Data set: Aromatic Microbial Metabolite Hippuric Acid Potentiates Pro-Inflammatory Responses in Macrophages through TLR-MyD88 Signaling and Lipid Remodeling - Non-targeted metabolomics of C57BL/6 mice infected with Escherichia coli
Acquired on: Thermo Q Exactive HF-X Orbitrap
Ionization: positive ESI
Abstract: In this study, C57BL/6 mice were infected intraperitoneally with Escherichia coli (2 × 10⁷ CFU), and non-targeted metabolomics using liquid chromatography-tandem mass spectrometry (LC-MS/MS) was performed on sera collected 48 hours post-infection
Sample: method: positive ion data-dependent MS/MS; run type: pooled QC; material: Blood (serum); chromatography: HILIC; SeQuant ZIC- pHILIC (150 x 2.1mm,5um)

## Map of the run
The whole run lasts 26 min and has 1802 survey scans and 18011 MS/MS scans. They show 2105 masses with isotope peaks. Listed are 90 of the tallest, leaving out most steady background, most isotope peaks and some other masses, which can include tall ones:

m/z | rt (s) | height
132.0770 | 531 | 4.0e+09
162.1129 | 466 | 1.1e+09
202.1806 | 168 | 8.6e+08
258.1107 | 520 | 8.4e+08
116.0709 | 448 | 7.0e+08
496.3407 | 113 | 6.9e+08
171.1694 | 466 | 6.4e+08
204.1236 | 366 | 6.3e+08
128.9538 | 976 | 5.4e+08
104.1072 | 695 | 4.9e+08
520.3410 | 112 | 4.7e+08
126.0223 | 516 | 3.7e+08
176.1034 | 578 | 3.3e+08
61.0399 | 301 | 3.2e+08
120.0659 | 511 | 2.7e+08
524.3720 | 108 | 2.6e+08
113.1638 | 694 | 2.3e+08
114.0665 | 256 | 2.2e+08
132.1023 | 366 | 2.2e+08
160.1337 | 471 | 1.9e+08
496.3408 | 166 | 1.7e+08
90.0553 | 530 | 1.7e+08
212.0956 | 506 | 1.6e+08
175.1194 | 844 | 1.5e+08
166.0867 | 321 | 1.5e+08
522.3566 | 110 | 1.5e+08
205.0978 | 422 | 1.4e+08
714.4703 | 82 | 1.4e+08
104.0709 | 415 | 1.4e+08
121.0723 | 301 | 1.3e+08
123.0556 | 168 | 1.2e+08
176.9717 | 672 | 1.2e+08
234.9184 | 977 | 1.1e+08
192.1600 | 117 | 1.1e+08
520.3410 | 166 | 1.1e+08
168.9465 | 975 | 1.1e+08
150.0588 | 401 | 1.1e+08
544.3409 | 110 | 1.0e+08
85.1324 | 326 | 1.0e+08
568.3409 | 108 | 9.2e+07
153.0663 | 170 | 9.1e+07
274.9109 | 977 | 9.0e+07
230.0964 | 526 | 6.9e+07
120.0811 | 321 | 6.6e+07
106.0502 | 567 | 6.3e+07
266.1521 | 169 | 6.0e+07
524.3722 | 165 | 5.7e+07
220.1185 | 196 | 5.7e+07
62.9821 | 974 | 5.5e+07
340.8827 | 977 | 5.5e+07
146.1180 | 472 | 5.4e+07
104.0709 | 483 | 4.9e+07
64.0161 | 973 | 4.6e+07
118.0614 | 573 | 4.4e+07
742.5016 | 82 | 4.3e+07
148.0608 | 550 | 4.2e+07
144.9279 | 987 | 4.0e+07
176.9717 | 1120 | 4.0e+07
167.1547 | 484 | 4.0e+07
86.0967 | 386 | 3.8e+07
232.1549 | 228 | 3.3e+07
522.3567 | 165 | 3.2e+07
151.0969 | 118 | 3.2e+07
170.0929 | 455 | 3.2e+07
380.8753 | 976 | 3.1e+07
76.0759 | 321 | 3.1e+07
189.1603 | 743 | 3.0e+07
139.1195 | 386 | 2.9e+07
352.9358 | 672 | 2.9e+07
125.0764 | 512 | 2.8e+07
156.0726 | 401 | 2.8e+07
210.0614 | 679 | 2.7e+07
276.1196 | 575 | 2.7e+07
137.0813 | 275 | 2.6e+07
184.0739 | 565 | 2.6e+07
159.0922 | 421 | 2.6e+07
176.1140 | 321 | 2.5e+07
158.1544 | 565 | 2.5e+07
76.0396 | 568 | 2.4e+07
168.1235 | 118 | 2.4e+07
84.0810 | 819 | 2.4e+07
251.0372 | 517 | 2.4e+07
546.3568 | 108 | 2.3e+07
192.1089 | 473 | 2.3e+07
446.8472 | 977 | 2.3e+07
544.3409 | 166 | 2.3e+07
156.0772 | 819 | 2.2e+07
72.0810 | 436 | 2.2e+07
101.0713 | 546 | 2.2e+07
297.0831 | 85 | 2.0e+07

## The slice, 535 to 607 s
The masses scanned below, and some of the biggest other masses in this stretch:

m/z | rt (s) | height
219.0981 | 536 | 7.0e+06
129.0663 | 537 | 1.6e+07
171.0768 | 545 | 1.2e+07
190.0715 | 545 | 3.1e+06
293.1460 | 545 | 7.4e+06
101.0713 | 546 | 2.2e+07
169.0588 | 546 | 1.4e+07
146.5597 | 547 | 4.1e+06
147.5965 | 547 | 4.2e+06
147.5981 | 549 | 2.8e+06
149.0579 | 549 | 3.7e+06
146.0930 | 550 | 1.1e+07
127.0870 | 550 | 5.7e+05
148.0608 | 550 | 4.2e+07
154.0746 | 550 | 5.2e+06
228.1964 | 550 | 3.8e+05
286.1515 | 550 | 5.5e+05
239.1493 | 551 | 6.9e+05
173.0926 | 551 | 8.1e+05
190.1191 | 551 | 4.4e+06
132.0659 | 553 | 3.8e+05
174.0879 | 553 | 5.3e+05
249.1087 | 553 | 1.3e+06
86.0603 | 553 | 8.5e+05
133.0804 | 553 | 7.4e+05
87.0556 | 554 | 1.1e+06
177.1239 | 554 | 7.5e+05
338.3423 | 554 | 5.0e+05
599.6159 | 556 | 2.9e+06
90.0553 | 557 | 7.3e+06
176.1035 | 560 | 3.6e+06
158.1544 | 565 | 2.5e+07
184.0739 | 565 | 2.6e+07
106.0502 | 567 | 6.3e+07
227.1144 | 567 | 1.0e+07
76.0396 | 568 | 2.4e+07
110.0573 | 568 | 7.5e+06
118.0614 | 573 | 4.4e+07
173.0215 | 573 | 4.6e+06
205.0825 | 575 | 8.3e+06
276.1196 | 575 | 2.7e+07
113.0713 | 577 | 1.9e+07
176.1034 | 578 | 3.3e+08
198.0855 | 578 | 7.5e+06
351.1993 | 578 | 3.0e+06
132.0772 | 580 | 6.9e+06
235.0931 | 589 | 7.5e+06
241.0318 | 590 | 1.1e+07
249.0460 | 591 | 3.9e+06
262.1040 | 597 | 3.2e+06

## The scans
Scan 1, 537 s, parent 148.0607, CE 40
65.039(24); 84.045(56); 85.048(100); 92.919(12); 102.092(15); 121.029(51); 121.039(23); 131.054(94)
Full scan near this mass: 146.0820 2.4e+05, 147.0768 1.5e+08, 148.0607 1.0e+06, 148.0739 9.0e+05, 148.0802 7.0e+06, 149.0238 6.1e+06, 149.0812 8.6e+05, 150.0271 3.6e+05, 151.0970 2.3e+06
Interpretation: Neutral losses: CH2O2 + H2O to 84.045. The ion is C5H10NO4+. Much of the strong signal is not assigned to this ion. The spectrum may be mixed.

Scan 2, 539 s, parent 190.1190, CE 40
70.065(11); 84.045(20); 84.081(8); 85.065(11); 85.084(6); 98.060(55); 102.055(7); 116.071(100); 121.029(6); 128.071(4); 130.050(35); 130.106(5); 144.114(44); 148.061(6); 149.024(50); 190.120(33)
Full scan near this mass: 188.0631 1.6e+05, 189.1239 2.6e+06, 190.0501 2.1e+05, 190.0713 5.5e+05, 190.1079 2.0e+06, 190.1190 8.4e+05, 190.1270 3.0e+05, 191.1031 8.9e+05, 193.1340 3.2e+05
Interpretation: Neutral losses: CH2O2 to 144.114. C7H16N3O3+; most likely C7H15N3O3 as [M+H]+. No structure assigned. (p = 0.86) The spectrum may be mixed.

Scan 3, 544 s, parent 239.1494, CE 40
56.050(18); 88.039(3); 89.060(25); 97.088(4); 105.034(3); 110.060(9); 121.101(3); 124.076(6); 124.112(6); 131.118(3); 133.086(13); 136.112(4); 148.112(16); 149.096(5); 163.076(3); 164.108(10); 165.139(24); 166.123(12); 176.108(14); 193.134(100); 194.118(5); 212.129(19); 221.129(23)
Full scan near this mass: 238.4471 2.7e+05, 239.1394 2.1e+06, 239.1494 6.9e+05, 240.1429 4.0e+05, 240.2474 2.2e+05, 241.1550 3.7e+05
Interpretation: Ion formula probably C10H23O6+. This spectrum alone may not be enough to confirm it. Much of the strong signal is not assigned to this ion. The spectrum may be mixed.

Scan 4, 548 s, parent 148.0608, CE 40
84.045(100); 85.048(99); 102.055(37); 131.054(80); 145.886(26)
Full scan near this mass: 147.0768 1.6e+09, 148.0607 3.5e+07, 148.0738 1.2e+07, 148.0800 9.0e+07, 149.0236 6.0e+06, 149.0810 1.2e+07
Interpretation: Neutral losses: CH2O2 to 102.055, CH2O2 + H2O to 84.045. C5H10NO4+; most likely C5H9NO4 as [M+H]+. No structure assigned. Much of the strong signal is not assigned to this ion. The spectrum may be mixed.

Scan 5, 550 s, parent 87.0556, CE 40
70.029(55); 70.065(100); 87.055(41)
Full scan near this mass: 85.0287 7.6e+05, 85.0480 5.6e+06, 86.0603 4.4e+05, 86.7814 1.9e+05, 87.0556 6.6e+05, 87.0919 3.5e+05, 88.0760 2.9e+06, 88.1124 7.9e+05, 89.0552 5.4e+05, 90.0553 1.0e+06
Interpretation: Neutral losses: NH3 to 70.029. C3H7N2O+; most likely C3H6N2O as [M+H]+. No structure assigned.

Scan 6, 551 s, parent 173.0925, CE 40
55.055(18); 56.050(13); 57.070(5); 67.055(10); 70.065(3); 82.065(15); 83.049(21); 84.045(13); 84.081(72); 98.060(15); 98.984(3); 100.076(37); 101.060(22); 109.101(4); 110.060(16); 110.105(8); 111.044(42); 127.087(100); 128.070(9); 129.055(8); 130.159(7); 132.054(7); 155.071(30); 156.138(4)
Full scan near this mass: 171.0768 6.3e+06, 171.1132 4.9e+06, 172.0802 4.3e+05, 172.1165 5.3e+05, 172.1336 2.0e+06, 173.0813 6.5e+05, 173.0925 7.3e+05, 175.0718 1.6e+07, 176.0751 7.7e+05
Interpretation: The ion is C7H13N2O3+. (p = 1.00) Likely class: Carboxylic acids and derivatives.

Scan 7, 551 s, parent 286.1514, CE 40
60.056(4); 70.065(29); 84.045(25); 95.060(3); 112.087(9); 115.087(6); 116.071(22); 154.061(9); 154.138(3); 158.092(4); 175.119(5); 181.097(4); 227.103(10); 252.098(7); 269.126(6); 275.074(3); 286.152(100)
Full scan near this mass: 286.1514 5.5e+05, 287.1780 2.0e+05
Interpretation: C11H20N5O4+; most likely C11H19N5O4 as [M+H]+. No structure assigned. (p = 0.91).
Possible structures for C11H19N5O4 [M+H]+ (probability):
17% NC(N)=NCCCC(NC(=O)C1CCC(=O)N1)C(=O)O
83% none of these

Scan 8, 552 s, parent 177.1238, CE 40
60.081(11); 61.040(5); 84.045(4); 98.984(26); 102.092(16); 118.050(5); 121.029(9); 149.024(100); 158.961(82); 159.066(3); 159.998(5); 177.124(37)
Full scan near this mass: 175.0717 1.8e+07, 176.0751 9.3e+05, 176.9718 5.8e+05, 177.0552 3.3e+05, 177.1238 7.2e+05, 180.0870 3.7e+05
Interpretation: Ion formula probably C7H17N2O3+. This spectrum alone may not be enough to confirm it. Much of the strong signal is not assigned to this ion. The spectrum may be mixed.

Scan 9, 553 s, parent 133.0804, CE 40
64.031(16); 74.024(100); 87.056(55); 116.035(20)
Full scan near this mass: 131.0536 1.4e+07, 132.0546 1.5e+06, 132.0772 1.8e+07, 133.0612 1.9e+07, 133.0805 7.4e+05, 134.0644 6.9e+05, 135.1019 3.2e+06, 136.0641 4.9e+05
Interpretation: Tentatively Creatine, CN(CC(=O)O)C(=N)N (C4H9N3O2, [M+H]+). (p = 0.61) Likely class: Carboxylic acids and derivatives. What was isolated is the M+1 isotope of that ion. The spectrum may be mixed.

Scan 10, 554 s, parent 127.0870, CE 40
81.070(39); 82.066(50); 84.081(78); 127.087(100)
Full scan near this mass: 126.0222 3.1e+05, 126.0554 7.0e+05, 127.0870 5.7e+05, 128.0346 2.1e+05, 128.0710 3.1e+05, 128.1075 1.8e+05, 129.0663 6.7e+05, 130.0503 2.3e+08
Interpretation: Neutral losses: HNCO to 84.081, CH3NO to 82.066. C6H11N2O+; most likely C6H10N2O as [M+H]+. No structure assigned. (p = 0.89)

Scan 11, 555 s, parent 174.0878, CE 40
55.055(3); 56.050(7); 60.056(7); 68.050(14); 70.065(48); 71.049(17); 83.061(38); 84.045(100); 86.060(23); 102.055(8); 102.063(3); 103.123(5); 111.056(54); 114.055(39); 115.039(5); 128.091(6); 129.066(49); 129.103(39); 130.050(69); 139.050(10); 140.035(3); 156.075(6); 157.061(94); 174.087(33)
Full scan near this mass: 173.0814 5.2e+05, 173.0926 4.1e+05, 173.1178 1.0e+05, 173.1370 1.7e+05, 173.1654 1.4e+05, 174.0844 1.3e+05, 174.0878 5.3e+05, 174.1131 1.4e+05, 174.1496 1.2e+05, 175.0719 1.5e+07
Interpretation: The ion is C6H12N3O3+. (p = 0.99) Likely class: Carboxylic acids and derivatives.

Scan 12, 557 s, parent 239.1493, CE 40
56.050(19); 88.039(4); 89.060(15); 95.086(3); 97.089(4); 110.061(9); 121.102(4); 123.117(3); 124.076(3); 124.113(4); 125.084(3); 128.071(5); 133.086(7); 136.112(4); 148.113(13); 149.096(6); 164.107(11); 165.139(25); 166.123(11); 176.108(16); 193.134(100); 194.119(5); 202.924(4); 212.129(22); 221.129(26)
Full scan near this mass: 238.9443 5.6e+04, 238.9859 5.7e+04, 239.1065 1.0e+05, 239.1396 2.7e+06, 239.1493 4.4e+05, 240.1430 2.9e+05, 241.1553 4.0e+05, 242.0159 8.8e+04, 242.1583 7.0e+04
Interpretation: Low-mass fragments fit 166.123 C10H16NO+, 165.139 C10H17N2+, 164.107 C10H14NO+, 89.060 C4H9O2+, 56.050 C3H6N+. The spectrum may be mixed.

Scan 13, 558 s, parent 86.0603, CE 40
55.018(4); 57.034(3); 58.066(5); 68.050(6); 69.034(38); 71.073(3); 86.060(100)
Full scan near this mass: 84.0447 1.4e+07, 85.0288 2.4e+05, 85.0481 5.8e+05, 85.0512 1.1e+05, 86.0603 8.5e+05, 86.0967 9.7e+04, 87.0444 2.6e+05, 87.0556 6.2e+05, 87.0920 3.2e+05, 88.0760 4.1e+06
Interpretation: The ion is C4H8NO+. (p = 1.00)

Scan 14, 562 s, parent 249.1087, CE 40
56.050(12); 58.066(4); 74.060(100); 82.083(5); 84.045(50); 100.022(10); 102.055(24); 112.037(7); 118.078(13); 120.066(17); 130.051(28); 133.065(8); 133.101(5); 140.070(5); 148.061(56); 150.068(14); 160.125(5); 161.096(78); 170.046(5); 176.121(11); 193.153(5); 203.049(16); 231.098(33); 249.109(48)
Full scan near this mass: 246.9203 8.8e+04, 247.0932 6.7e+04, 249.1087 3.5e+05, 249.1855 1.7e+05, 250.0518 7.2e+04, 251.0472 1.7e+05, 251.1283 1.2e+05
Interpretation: C9H17N2O6+; most likely C9H16N2O6 as [M+H]+. No structure assigned. (p = 0.93). Likely class: Carboxylic acids and derivatives.
Possible structures for C9H16N2O6 [M+H]+ (probability):
53% Thr-Glu, CC(O)C(N)C(=O)NC(CCC(=O)O)C(=O)O
47% none of these

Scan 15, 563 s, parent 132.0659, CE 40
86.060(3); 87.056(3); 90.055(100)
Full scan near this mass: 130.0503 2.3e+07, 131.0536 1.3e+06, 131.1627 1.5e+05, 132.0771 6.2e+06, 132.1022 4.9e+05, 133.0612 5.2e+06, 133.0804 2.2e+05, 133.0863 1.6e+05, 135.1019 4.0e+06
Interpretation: C5H10NO3+; most likely C5H9NO3 as [M+H]+. No structure assigned. (p = 0.97). Likely class: Carboxylic acids and derivatives.
Possible structures for C5H9NO3 [M+H]+ (probability):
18% N-acetylalanine, CC(=O)NC(C)C(=O)O
82% none of these

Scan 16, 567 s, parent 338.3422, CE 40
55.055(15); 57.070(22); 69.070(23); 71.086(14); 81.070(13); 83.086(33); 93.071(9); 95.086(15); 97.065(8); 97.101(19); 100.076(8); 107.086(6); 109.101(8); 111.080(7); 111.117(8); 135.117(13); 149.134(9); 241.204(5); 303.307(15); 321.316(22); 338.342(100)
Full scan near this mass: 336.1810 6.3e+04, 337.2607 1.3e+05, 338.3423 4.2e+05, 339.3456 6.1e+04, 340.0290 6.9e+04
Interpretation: Lipid FA 22:1 amide (C22H43NO, [M+H]+), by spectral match.

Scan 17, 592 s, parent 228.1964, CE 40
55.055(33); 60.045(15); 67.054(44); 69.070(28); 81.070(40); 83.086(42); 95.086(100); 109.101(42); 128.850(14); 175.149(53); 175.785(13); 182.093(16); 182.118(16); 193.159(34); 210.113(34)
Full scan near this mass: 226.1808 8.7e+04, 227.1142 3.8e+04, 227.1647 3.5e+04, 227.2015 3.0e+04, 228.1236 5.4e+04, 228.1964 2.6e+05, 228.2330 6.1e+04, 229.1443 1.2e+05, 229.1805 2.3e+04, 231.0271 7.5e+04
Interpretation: Neutral losses: H2O + NH3 to 193.159. C13H26NO2+; most likely C13H25NO2 as [M+H]+. No structure assigned. (p = 0.81)

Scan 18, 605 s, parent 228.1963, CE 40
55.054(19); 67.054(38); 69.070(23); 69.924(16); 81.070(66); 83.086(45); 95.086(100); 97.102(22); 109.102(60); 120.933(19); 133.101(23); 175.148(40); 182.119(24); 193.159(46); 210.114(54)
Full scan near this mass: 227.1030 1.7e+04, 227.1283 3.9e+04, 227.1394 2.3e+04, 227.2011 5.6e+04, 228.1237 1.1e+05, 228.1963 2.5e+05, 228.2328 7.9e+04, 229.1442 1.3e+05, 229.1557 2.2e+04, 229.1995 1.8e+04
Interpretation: The ion is C13H26NO2+. (p = 1.00)

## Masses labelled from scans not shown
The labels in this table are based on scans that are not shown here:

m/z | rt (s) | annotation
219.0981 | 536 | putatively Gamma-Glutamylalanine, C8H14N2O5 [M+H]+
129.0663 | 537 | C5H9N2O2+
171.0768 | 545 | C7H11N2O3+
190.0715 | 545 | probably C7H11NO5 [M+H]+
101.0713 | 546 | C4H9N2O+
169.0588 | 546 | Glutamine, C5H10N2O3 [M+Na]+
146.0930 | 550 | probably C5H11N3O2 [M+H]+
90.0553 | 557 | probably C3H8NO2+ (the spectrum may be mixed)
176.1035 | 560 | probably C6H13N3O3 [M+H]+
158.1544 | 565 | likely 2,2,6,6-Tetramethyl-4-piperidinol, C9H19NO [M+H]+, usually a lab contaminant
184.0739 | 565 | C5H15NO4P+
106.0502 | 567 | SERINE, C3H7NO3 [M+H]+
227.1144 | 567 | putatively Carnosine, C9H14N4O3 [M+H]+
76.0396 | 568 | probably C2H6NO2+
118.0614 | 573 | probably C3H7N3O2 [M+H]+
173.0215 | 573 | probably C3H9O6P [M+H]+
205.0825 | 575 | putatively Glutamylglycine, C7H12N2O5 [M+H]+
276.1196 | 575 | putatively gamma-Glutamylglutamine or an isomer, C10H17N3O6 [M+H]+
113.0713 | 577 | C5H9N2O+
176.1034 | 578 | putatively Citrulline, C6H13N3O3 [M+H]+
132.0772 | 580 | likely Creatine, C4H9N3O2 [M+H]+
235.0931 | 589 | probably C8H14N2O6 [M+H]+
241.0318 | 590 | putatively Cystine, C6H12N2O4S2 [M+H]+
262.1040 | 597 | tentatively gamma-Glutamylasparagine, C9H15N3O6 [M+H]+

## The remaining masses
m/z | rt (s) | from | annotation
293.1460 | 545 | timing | probably [2M+H]+ of the molecule that gives 169.0588 (Glutamine)
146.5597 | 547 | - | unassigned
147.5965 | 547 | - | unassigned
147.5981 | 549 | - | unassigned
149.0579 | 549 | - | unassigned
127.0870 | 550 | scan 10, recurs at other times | probably C6H10N2O [M+H]+ (perhaps background, or a peak's tail)
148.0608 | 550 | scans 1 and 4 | probably C5H9NO4 [M+H]+ (the spectrum may be mixed)
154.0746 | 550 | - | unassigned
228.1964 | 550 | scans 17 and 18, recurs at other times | probably C13H25NO2 [M+H]+ (perhaps background, or a peak's tail)
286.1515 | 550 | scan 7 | probably C11H19N5O4 [M+H]+
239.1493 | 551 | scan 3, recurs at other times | tentatively C10H23O6+ (the spectrum may be mixed) (perhaps background, or a peak's tail)
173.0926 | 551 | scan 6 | C7H13N2O3+
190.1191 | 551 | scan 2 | probably C7H15N3O3 [M+H]+ (the spectrum may be mixed)
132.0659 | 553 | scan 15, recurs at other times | probably C5H9NO3 [M+H]+ (perhaps background, or a peak's tail)
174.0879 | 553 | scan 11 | C6H12N3O3+
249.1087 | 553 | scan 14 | probably C9H16N2O6 [M+H]+
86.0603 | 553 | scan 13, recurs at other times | C4H8NO+ (perhaps background, or a peak's tail)
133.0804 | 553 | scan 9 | perhaps an isotope peak of C4H10N3O2+
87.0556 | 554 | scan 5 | probably C3H6N2O [M+H]+
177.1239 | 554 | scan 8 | tentatively C7H17N2O3+ (the spectrum may be mixed)
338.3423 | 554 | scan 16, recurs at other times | putatively FA 22:1 amide, C22H43NO [M+H]+, usually a lab contaminant (perhaps background, or a peak's tail)
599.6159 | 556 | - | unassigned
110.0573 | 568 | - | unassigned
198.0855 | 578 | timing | probably [M+Na]+ of the molecule that gives 176.1034 (putatively Citrulline)
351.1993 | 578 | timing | probably [2M+H]+ of the molecule that gives 176.1034 (putatively Citrulline)
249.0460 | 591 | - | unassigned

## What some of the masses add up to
- At 546 s, 2 masses probably come from one molecule, Glutamine (C5H10N2O3): 169.0588 [M+Na]+ and 293.1460 [2M+H]+.
- At 578 s, 3 masses probably come from one molecule, putatively Citrulline (C6H13N3O3): 176.1034 [M+H]+, 198.0855 [M+Na]+ and 351.1993 [2M+H]+.